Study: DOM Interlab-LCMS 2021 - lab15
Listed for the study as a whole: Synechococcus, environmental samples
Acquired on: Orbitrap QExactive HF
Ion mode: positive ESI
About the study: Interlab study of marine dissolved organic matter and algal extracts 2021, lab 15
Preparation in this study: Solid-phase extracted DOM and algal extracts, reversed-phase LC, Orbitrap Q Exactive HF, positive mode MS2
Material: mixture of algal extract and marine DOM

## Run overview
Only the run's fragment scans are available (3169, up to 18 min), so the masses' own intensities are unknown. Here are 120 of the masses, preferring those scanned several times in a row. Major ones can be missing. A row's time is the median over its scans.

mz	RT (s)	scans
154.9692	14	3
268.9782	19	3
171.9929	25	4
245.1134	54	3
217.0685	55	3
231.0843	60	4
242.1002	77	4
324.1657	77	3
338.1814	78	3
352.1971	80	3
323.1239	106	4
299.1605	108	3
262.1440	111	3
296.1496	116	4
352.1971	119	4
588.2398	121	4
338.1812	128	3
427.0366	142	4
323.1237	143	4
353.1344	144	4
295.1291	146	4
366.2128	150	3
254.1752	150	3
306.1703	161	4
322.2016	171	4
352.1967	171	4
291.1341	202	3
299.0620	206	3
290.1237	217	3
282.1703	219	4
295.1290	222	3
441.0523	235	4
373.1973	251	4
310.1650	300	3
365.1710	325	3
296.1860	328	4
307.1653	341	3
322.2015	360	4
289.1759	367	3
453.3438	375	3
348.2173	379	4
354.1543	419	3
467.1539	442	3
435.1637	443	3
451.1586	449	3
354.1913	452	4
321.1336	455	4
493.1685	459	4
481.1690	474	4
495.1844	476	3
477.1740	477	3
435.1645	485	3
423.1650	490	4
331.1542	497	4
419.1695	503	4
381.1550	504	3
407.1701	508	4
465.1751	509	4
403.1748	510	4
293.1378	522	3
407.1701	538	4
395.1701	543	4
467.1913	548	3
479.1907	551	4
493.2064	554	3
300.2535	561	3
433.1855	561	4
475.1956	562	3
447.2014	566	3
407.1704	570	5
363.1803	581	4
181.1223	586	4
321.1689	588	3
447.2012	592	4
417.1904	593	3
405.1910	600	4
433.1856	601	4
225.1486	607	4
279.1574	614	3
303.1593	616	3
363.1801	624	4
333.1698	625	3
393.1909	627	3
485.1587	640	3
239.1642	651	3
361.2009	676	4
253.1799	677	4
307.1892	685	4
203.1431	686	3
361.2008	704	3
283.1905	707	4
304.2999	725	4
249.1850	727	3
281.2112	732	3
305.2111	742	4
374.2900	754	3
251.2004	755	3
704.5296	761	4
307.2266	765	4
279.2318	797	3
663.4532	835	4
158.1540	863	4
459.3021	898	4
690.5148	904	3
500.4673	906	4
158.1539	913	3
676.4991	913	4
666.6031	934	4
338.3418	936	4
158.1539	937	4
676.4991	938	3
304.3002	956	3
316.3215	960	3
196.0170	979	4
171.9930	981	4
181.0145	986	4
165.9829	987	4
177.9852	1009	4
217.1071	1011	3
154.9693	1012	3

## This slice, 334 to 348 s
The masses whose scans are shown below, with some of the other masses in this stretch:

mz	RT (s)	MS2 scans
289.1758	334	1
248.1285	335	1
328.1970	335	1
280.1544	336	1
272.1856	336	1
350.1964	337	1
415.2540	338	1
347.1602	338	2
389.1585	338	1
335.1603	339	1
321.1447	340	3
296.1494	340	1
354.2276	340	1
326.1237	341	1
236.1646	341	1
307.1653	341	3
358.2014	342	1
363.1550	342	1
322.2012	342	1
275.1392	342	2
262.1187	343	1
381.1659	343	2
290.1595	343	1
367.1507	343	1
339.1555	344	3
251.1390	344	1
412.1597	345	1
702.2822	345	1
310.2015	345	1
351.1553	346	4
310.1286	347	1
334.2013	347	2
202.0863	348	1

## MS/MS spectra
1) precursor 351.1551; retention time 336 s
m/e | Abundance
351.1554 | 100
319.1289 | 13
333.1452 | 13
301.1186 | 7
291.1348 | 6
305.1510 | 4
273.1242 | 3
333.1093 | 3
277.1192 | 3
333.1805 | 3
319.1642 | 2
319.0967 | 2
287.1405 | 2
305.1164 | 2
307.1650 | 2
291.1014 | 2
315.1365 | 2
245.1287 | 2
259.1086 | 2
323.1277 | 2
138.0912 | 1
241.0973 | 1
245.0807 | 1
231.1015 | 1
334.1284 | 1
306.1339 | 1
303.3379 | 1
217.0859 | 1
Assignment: Tentative composition C17H23N2O6+. (p = 0.75).
Peak formulas, by exact mass: 138.0912 C8H12NO+; 217.0859 C13H13O3+; 231.1015 C14H15O3+; 241.0973 C14H13N2O2+; 245.0807 C14H13O4+; 245.1287 C14H17N2O2+; 259.1086 C14H15N2O3+ loss of C3H8O3; 273.1242 C15H17N2O3+ loss of C2H6O3; 277.1192 C14H17N2O4+ loss of C3H6O2; 287.1405 C16H19N2O3+ loss of CH2O2 + H2O; 291.1348 C15H19N2O4+ loss of C2H4O2; 301.1186 C16H17N2O4+; 305.1510 C16H21N2O4+ loss of CH2O2; 306.1339 C16H20NO5+ loss of CH3NO; 307.1650 C16H23N2O4+ loss of CO2; 319.1289 C16H19N2O5+ loss of CH4O; 333.1452 C17H21N2O5+ loss of H2O; 334.1284 C17H20NO6+ loss of NH3; 351.1554 precursor

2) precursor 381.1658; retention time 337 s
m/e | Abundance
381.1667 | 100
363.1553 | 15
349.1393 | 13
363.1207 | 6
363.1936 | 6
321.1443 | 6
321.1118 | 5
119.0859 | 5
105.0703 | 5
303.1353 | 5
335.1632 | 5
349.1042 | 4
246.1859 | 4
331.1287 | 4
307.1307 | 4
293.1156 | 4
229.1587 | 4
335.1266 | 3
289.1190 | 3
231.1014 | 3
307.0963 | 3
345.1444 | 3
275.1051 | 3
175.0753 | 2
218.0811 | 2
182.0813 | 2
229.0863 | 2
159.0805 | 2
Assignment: Ion formula C18H25N2O7+; adduct and structure open. This ion alone may not settle the call. (p = 0.95).
Peak formulas, by exact mass: 105.0703 C8H9+; 119.0859 C9H11+; 159.0805 C11H11O+; 175.0753 C11H11O2+; 182.0813 C9H12NO3+; 218.0811 C12H12NO3+; 229.0863 C14H13O3+; 229.1587 C16H21O+; 231.1014 C14H15O3+; 246.1859 C16H24NO+; 289.1190 C15H17N2O4+ loss of C3H8O3; 303.1353 C16H19N2O4+ loss of C2H6O3; 321.1443 C16H21N2O5+ loss of C2H4O2; 331.1287 C17H19N2O5+; 345.1444 C18H21N2O5+ loss of 2 H2O; 349.1393 C17H21N2O6+ loss of CH4O; 363.1553 C18H23N2O6+ loss of H2O; 381.1667 precursor

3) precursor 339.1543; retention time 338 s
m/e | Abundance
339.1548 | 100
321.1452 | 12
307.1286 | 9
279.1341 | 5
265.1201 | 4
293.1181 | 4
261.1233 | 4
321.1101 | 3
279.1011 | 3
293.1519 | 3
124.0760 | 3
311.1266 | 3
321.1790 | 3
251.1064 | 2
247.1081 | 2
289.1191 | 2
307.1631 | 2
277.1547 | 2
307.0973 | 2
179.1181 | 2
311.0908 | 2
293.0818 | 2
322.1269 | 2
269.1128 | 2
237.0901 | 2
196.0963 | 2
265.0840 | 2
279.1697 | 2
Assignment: Tentative composition C16H23N2O6+. This ion alone may not settle the call.

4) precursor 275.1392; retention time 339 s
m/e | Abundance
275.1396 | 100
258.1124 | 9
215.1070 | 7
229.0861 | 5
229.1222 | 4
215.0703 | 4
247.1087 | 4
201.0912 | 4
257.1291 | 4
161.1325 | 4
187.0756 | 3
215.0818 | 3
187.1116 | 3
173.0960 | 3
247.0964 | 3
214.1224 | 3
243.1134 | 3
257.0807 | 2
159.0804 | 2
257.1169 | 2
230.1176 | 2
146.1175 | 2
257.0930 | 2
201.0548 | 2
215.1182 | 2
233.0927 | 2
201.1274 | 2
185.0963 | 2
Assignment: Tentative composition C15H19N2O3+. (p = 0.72).
Peak formulas, by exact mass: 159.0804 C11H11O+; 161.1325 C12H17+; 173.0960 C12H13O+; 185.0963 C13H13O+ loss of C2H6N2O2; 187.0756 C12H11O2+ loss of C3H8N2O; 187.1116 C13H15O+ loss of C2H4N2O2; 201.0548 C12H9O3+ loss of C3H10N2; 201.0912 C13H13O2+ loss of C2H6N2O; 201.1274 C14H17O+ loss of CH2N2O2; 214.1224 C14H16NO+ loss of CH3NO2; 215.0703 C13H11O3+ loss of C2H8N2; 215.0818 C12H11N2O2+ loss of C3H8O; 215.1070 C14H15O2+ loss of CH4N2O; 215.1182 C13H15N2O+ loss of C2H4O2; 229.0861 C14H13O3+ loss of CH6N2; 230.1176 C14H16NO2+ loss of CH3NO; 233.0927 C12H13N2O3+ loss of C3H6; 243.1134 C14H15N2O2+ loss of CH4O; 247.1087 C13H15N2O3+ loss of C2H4; 257.1291 C15H17N2O2+ loss of H2O; 258.1124 C15H16NO3+ loss of NH3; 275.1396 precursor

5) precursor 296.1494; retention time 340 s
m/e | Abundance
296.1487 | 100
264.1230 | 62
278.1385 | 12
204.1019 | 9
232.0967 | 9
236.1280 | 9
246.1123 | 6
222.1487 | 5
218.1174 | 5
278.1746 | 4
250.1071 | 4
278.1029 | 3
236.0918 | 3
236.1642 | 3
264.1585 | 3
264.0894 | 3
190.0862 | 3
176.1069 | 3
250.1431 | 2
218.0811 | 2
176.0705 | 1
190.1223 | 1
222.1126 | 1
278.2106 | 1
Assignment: Likely formula C15H21NO5 ([M+H]+, ion C15H22NO5+). (p = 0.90).
Peak formulas, by exact mass: 176.1069 C11H14NO+; 190.0862 C11H12NO2+; 204.1019 C12H14NO2+ loss of C3H8O3; 218.1174 C13H16NO2+ loss of C2H6O3; 222.1487 C13H20NO2+ loss of C2H2O3; 232.0967 C13H14NO3+; 236.0918 C12H14NO4+ loss of C3H8O; 236.1280 C13H18NO3+ loss of C2H4O2; 246.1123 C14H16NO3+; 250.1071 C13H16NO4+ loss of C2H6O; 264.1230 C14H18NO4+ loss of CH4O; 278.1385 C15H20NO4+ loss of H2O; 296.1487 precursor

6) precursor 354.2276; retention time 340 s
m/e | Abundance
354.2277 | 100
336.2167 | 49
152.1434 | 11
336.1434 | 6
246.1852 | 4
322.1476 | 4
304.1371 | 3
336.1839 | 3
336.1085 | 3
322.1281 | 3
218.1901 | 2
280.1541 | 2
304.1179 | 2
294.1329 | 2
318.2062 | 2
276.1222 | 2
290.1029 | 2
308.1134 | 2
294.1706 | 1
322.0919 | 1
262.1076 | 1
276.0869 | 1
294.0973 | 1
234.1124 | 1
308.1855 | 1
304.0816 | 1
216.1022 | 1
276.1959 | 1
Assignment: Ion formula C19H32NO5+; adduct and structure open.

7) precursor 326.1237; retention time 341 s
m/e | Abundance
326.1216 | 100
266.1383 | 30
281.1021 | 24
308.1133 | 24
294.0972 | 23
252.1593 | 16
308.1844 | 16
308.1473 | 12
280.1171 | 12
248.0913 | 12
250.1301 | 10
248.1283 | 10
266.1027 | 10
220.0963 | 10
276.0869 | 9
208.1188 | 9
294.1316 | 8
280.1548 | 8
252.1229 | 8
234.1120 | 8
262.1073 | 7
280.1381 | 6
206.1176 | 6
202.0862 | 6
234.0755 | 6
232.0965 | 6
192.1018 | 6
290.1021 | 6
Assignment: Precursor loses H2O to 308.1133, CH4O to 294.0972, CH3NO to 281.1021, C2H4O2 to 266.1027. No formula scored well. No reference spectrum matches.

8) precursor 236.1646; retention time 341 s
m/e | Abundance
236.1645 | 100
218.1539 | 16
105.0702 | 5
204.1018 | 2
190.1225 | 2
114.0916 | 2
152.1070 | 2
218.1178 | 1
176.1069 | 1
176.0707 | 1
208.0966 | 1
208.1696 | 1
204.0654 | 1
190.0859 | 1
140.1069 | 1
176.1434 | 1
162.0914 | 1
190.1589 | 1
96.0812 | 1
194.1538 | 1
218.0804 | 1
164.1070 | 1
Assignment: Ion formula C14H22NO2+; adduct and structure open. (p = 1.00).
Peak formulas, by exact mass: 96.0812 C6H10N+; 105.0702 C8H9+; 114.0916 C6H12NO+; 140.1069 C8H14NO+ loss of C6H8O; 152.1070 C9H14NO+ loss of C5H8O; 162.0914 C10H12NO+ loss of C4H10O; 176.1069 C11H14NO+ loss of C3H8O; 176.1434 C12H18N+ loss of C2H4O2; 190.1225 C12H16NO+ loss of C2H6O; 190.1589 C13H20N+ loss of CH2O2; 208.1696 C13H22NO+ loss of CO; 218.1539 C14H20NO+ loss of H2O; 236.1645 precursor

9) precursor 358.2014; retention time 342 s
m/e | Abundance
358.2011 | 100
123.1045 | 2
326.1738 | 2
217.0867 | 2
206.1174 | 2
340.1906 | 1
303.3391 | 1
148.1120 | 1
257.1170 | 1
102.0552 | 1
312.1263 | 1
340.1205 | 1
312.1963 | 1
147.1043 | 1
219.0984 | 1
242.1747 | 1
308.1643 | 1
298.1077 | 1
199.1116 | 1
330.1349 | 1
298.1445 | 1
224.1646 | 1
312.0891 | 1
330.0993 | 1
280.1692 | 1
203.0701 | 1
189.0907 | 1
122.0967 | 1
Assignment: Ion formula C21H28NO4+; adduct and structure open. (p = 0.98).
Peak formulas, by exact mass: 102.0552 C4H8NO2+; 122.0967 C8H12N+; 147.1043 C10H13N+•; 148.1120 C10H14N+; 189.0907 C12H13O2+; 199.1116 C14H15O+; 203.0701 C12H11O3+; 206.1174 C12H16NO2+; 217.0867 C13H13O3+; 224.1646 C13H22NO2+; 257.1170 C16H17O3+; 298.1445 C18H20NO3+ loss of C3H8O; 308.1643 C20H22NO2+; 312.1963 C20H26NO2+ loss of CH2O2; 340.1906 C21H26NO3+ loss of H2O; 358.2011 precursor

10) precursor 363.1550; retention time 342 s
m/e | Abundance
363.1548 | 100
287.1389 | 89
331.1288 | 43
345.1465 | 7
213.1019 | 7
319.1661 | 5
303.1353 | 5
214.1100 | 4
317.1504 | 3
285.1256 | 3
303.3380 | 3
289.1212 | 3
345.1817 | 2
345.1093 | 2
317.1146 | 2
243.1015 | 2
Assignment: Likely formula C18H22N2O6 ([M+H]+, ion C18H23N2O6+). (p = 0.89).
Peak formulas, by exact mass: 213.1019 C13H13N2O+; 287.1389 C16H19N2O3+ loss of C2H4O3; 303.1353 C16H19N2O4+ loss of C2H4O2; 319.1661 C17H23N2O4+ loss of CO2; 331.1288 C17H19N2O5+ loss of CH4O; 363.1548 precursor

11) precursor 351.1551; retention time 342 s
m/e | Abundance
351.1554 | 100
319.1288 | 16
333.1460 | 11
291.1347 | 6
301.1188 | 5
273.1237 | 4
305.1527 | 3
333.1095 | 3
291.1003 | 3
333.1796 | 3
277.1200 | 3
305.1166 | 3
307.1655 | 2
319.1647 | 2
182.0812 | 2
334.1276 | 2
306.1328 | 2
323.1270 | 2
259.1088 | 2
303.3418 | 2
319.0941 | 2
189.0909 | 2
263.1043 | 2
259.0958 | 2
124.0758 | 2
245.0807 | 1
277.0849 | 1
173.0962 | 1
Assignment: Ion formula C17H23N2O6+; adduct and structure open. (p = 1.00).
Peak formulas, by exact mass: 124.0758 C7H10NO+; 173.0962 C12H13O+; 182.0812 C9H12NO3+; 189.0909 C12H13O2+; 245.0807 C14H13O4+; 259.1088 C14H15N2O3+ loss of C3H8O3; 273.1237 C15H17N2O3+ loss of C2H6O3; 277.1200 C14H17N2O4+ loss of C3H6O2; 291.1347 C15H19N2O4+ loss of C2H4O2; 301.1188 C16H17N2O4+; 307.1655 C16H23N2O4+ loss of CO2; 319.1288 C16H19N2O5+ loss of CH4O; 333.1460 C17H21N2O5+ loss of H2O; 351.1554 precursor

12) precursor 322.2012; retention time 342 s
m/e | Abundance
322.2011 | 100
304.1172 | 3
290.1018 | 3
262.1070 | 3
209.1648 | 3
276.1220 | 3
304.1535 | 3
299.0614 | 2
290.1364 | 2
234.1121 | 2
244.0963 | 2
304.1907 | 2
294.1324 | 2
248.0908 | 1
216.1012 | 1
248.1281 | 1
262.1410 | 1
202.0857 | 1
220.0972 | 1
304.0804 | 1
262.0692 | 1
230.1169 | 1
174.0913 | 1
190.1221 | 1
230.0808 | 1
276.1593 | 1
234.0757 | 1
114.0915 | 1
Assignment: Tentative composition C18H28NO4+. This spectrum alone may not be enough to confirm it.

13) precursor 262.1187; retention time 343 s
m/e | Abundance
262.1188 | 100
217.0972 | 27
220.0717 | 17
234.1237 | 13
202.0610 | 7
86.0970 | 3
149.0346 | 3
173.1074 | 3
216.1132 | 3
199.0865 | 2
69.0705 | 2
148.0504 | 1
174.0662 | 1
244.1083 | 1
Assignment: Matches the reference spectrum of Imazapyr. Formula C13H15N3O3, ion [M+H]+, structure CC(C)C1(C)N=C(c2ncccc2C(=O)O)NC1=O.
Peak formulas, by exact mass: 69.0705 C5H9+; 86.0970 C5H12N+; 148.0504 C7H6N3O+; 149.0346 C7H5N2O2+; 173.1074 C11H13N2+ loss of C2H3NO3; 174.0662 C9H8N3O+ loss of C4H8O2; 199.0865 C12H11N2O+ loss of CH5NO2; 202.0610 C10H8N3O2+ loss of C3H8O; 216.1132 C12H14N3O+ loss of CH2O2; 217.0972 C12H13N2O2+ loss of CH3NO; 220.0717 C10H10N3O3+ loss of C3H6; 234.1237 C12H16N3O2+ loss of CO; 244.1083 C13H14N3O2+ loss of H2O; 262.1188 precursor

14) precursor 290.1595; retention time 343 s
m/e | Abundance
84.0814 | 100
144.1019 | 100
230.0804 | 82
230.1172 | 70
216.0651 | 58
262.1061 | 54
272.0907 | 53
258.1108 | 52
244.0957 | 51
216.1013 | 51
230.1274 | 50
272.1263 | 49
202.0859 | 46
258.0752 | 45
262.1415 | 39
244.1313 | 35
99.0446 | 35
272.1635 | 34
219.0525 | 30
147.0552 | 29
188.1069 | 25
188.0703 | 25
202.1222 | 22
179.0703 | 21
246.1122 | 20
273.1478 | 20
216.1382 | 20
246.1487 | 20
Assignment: Precursor loses C6H10O4 to 144.1019. By mass alone: 147.0552 C8H7N2O+, 144.1019 C7H14NO2+, 99.0446 C5H7O2+, 84.0814 C5H10N+. No formula scored well. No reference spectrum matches.

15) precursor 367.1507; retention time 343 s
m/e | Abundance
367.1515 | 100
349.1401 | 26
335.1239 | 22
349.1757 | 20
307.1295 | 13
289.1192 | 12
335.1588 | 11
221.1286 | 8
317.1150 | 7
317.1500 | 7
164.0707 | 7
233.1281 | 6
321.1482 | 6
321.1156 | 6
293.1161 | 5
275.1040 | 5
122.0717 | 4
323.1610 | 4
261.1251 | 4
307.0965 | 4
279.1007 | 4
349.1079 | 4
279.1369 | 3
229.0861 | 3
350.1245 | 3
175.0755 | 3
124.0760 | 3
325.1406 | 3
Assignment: Tentative composition C17H23N2O7+. This scan alone may not settle the call. (p = 0.69).
Peak formulas, by exact mass: 124.0760 C7H10NO+; 164.0707 C9H10NO2+; 175.0755 C11H11O2+; 221.1286 C12H17N2O2+; 229.0861 C14H13O3+; 233.1281 C13H17N2O2+; 275.1040 C14H15N2O4+ loss of C3H8O3; 289.1192 C15H17N2O4+ loss of C2H6O3; 307.1295 C15H19N2O5+ loss of C2H4O2; 317.1150 C16H17N2O5+; 323.1610 C16H23N2O5+ loss of CO2; 325.1406 C15H21N2O6+ loss of C2H2O; 335.1239 C16H19N2O6+ loss of CH4O; 349.1401 C17H21N2O6+ loss of H2O; 350.1245 C17H20NO7+ loss of NH3; 367.1515 precursor

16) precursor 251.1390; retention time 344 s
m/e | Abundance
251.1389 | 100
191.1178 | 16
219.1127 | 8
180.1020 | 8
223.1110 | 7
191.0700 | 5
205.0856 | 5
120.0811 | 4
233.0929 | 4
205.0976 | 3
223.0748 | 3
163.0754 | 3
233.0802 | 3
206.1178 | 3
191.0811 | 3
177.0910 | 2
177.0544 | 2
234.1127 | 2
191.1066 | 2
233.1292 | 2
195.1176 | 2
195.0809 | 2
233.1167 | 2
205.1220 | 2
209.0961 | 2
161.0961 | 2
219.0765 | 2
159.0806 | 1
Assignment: Ion formula C13H19N2O3+; adduct and structure open. (p = 0.99).
Peak formulas, by exact mass: 120.0811 C8H10N+; 159.0806 C11H11O+ loss of C2H8N2O2; 161.0961 C11H13O+ loss of C2H6N2O2; 163.0754 C10H11O2+ loss of C3H8N2O; 177.0544 C10H9O3+ loss of C3H10N2; 177.0910 C11H13O2+ loss of C2H6N2O; 180.1020 C10H14NO2+ loss of C3H5NO; 191.0700 C11H11O3+ loss of C2H8N2; 191.0811 C10H11N2O2+ loss of C3H8O; 191.1066 C12H15O2+ loss of CH4N2O; 191.1178 C11H15N2O+ loss of C2H4O2; 205.0856 C12H13O3+ loss of CH6N2; 205.0976 C11H13N2O2+ loss of C2H6O; 206.1178 C12H16NO2+ loss of CH3NO; 219.1127 C12H15N2O2+ loss of CH4O; 233.1292 C13H17N2O2+ loss of H2O; 234.1127 C13H16NO3+ loss of NH3; 251.1389 precursor

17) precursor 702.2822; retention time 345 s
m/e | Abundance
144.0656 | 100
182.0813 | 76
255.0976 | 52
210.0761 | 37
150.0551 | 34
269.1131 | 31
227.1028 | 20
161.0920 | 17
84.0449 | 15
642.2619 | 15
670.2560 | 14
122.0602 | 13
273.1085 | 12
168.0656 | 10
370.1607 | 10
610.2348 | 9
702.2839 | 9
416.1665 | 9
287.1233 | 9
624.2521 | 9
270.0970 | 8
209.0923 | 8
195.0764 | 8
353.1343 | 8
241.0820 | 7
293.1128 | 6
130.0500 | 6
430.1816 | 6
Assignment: Tentative composition C29H44N5O15+. (p = 0.75).
Peak formulas, by exact mass: 84.0449 C4H6NO+; 122.0602 C7H8NO+; 130.0500 C5H8NO3+; 144.0656 C6H10NO3+; 150.0551 C8H8NO2+; 161.0920 C6H13N2O3+; 168.0656 C8H10NO3+; 182.0813 C9H12NO3+; 195.0764 C9H11N2O3+; 209.0923 C10H13N2O3+; 210.0761 C10H12NO4+; 227.1028 C10H15N2O4+; 241.0820 C10H13N2O5+; 255.0976 C11H15N2O5+; 269.1131 C12H17N2O5+; 270.0970 C12H16NO6+; 273.1085 C11H17N2O6+; 416.1665 C17H26N3O9+; 624.2521 C27H38N5O12+ loss of C2H6O3; 642.2619 C27H40N5O13+ loss of C2H4O2; 702.2839 precursor

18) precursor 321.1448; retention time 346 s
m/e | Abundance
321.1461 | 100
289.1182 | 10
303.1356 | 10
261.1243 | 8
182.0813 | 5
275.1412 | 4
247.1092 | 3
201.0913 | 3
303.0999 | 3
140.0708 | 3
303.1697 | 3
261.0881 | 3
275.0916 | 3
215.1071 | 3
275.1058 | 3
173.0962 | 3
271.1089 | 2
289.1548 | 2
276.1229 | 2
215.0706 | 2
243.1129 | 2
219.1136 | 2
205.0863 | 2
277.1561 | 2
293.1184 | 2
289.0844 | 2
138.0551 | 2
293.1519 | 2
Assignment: Ion formula C16H21N2O5+; adduct and structure open. (p = 0.99).
Peak formulas, by exact mass: 138.0551 C7H8NO2+; 140.0708 C7H10NO2+; 173.0962 C12H13O+; 182.0813 C9H12NO3+; 201.0913 C13H13O2+; 205.0863 C12H13O3+; 215.0706 C13H11O3+; 215.1071 C14H15O2+; 219.1136 C12H15N2O2+; 243.1129 C14H15N2O2+ loss of C2H6O3; 247.1092 C13H15N2O3+ loss of C3H6O2; 261.0881 C13H13N2O4+ loss of C3H8O; 261.1243 C14H17N2O3+ loss of C2H4O2; 271.1089 C15H15N2O3+; 275.0916 C15H15O5+ loss of CH6N2; 276.1229 C15H18NO4+ loss of CH3NO; 277.1561 C15H21N2O3+ loss of CO2; 289.1182 C15H17N2O4+ loss of CH4O; 303.1356 C16H19N2O4+ loss of H2O; 321.1461 precursor

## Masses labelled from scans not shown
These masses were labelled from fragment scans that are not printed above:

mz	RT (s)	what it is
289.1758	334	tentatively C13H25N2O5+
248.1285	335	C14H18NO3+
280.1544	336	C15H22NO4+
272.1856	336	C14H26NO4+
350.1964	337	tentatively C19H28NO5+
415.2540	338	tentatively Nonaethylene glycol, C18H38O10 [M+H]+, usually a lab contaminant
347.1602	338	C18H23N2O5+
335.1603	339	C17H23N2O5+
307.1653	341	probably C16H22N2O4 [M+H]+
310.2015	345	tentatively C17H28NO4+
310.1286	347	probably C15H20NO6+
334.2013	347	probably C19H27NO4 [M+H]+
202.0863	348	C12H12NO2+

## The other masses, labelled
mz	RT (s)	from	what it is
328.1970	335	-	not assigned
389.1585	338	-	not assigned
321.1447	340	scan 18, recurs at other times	C16H21N2O5+ (perhaps background, or a peak's tail)
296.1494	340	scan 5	probably C15H21NO5 [M+H]+
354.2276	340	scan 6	probably C19H32NO5+
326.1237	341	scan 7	not assigned
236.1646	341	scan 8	C14H22NO2+
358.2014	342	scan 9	C21H28NO4+
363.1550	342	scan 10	probably C18H22N2O6 [M+H]+
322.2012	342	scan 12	tentatively C18H28NO4+
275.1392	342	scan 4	tentatively C15H19N2O3+
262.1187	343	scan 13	putatively Imazapyr, C13H15N3O3 [M+H]+
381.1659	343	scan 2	probably C18H25N2O7+
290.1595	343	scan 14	not assigned
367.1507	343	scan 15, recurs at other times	tentatively C17H23N2O7+ (perhaps background, or a peak's tail)
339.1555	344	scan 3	tentatively C16H23N2O6+
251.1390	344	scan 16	C13H19N2O3+
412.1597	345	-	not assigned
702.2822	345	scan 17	tentatively C29H44N5O15+
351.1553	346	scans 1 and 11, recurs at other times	tentatively C17H23N2O6+ (perhaps background, or a peak's tail)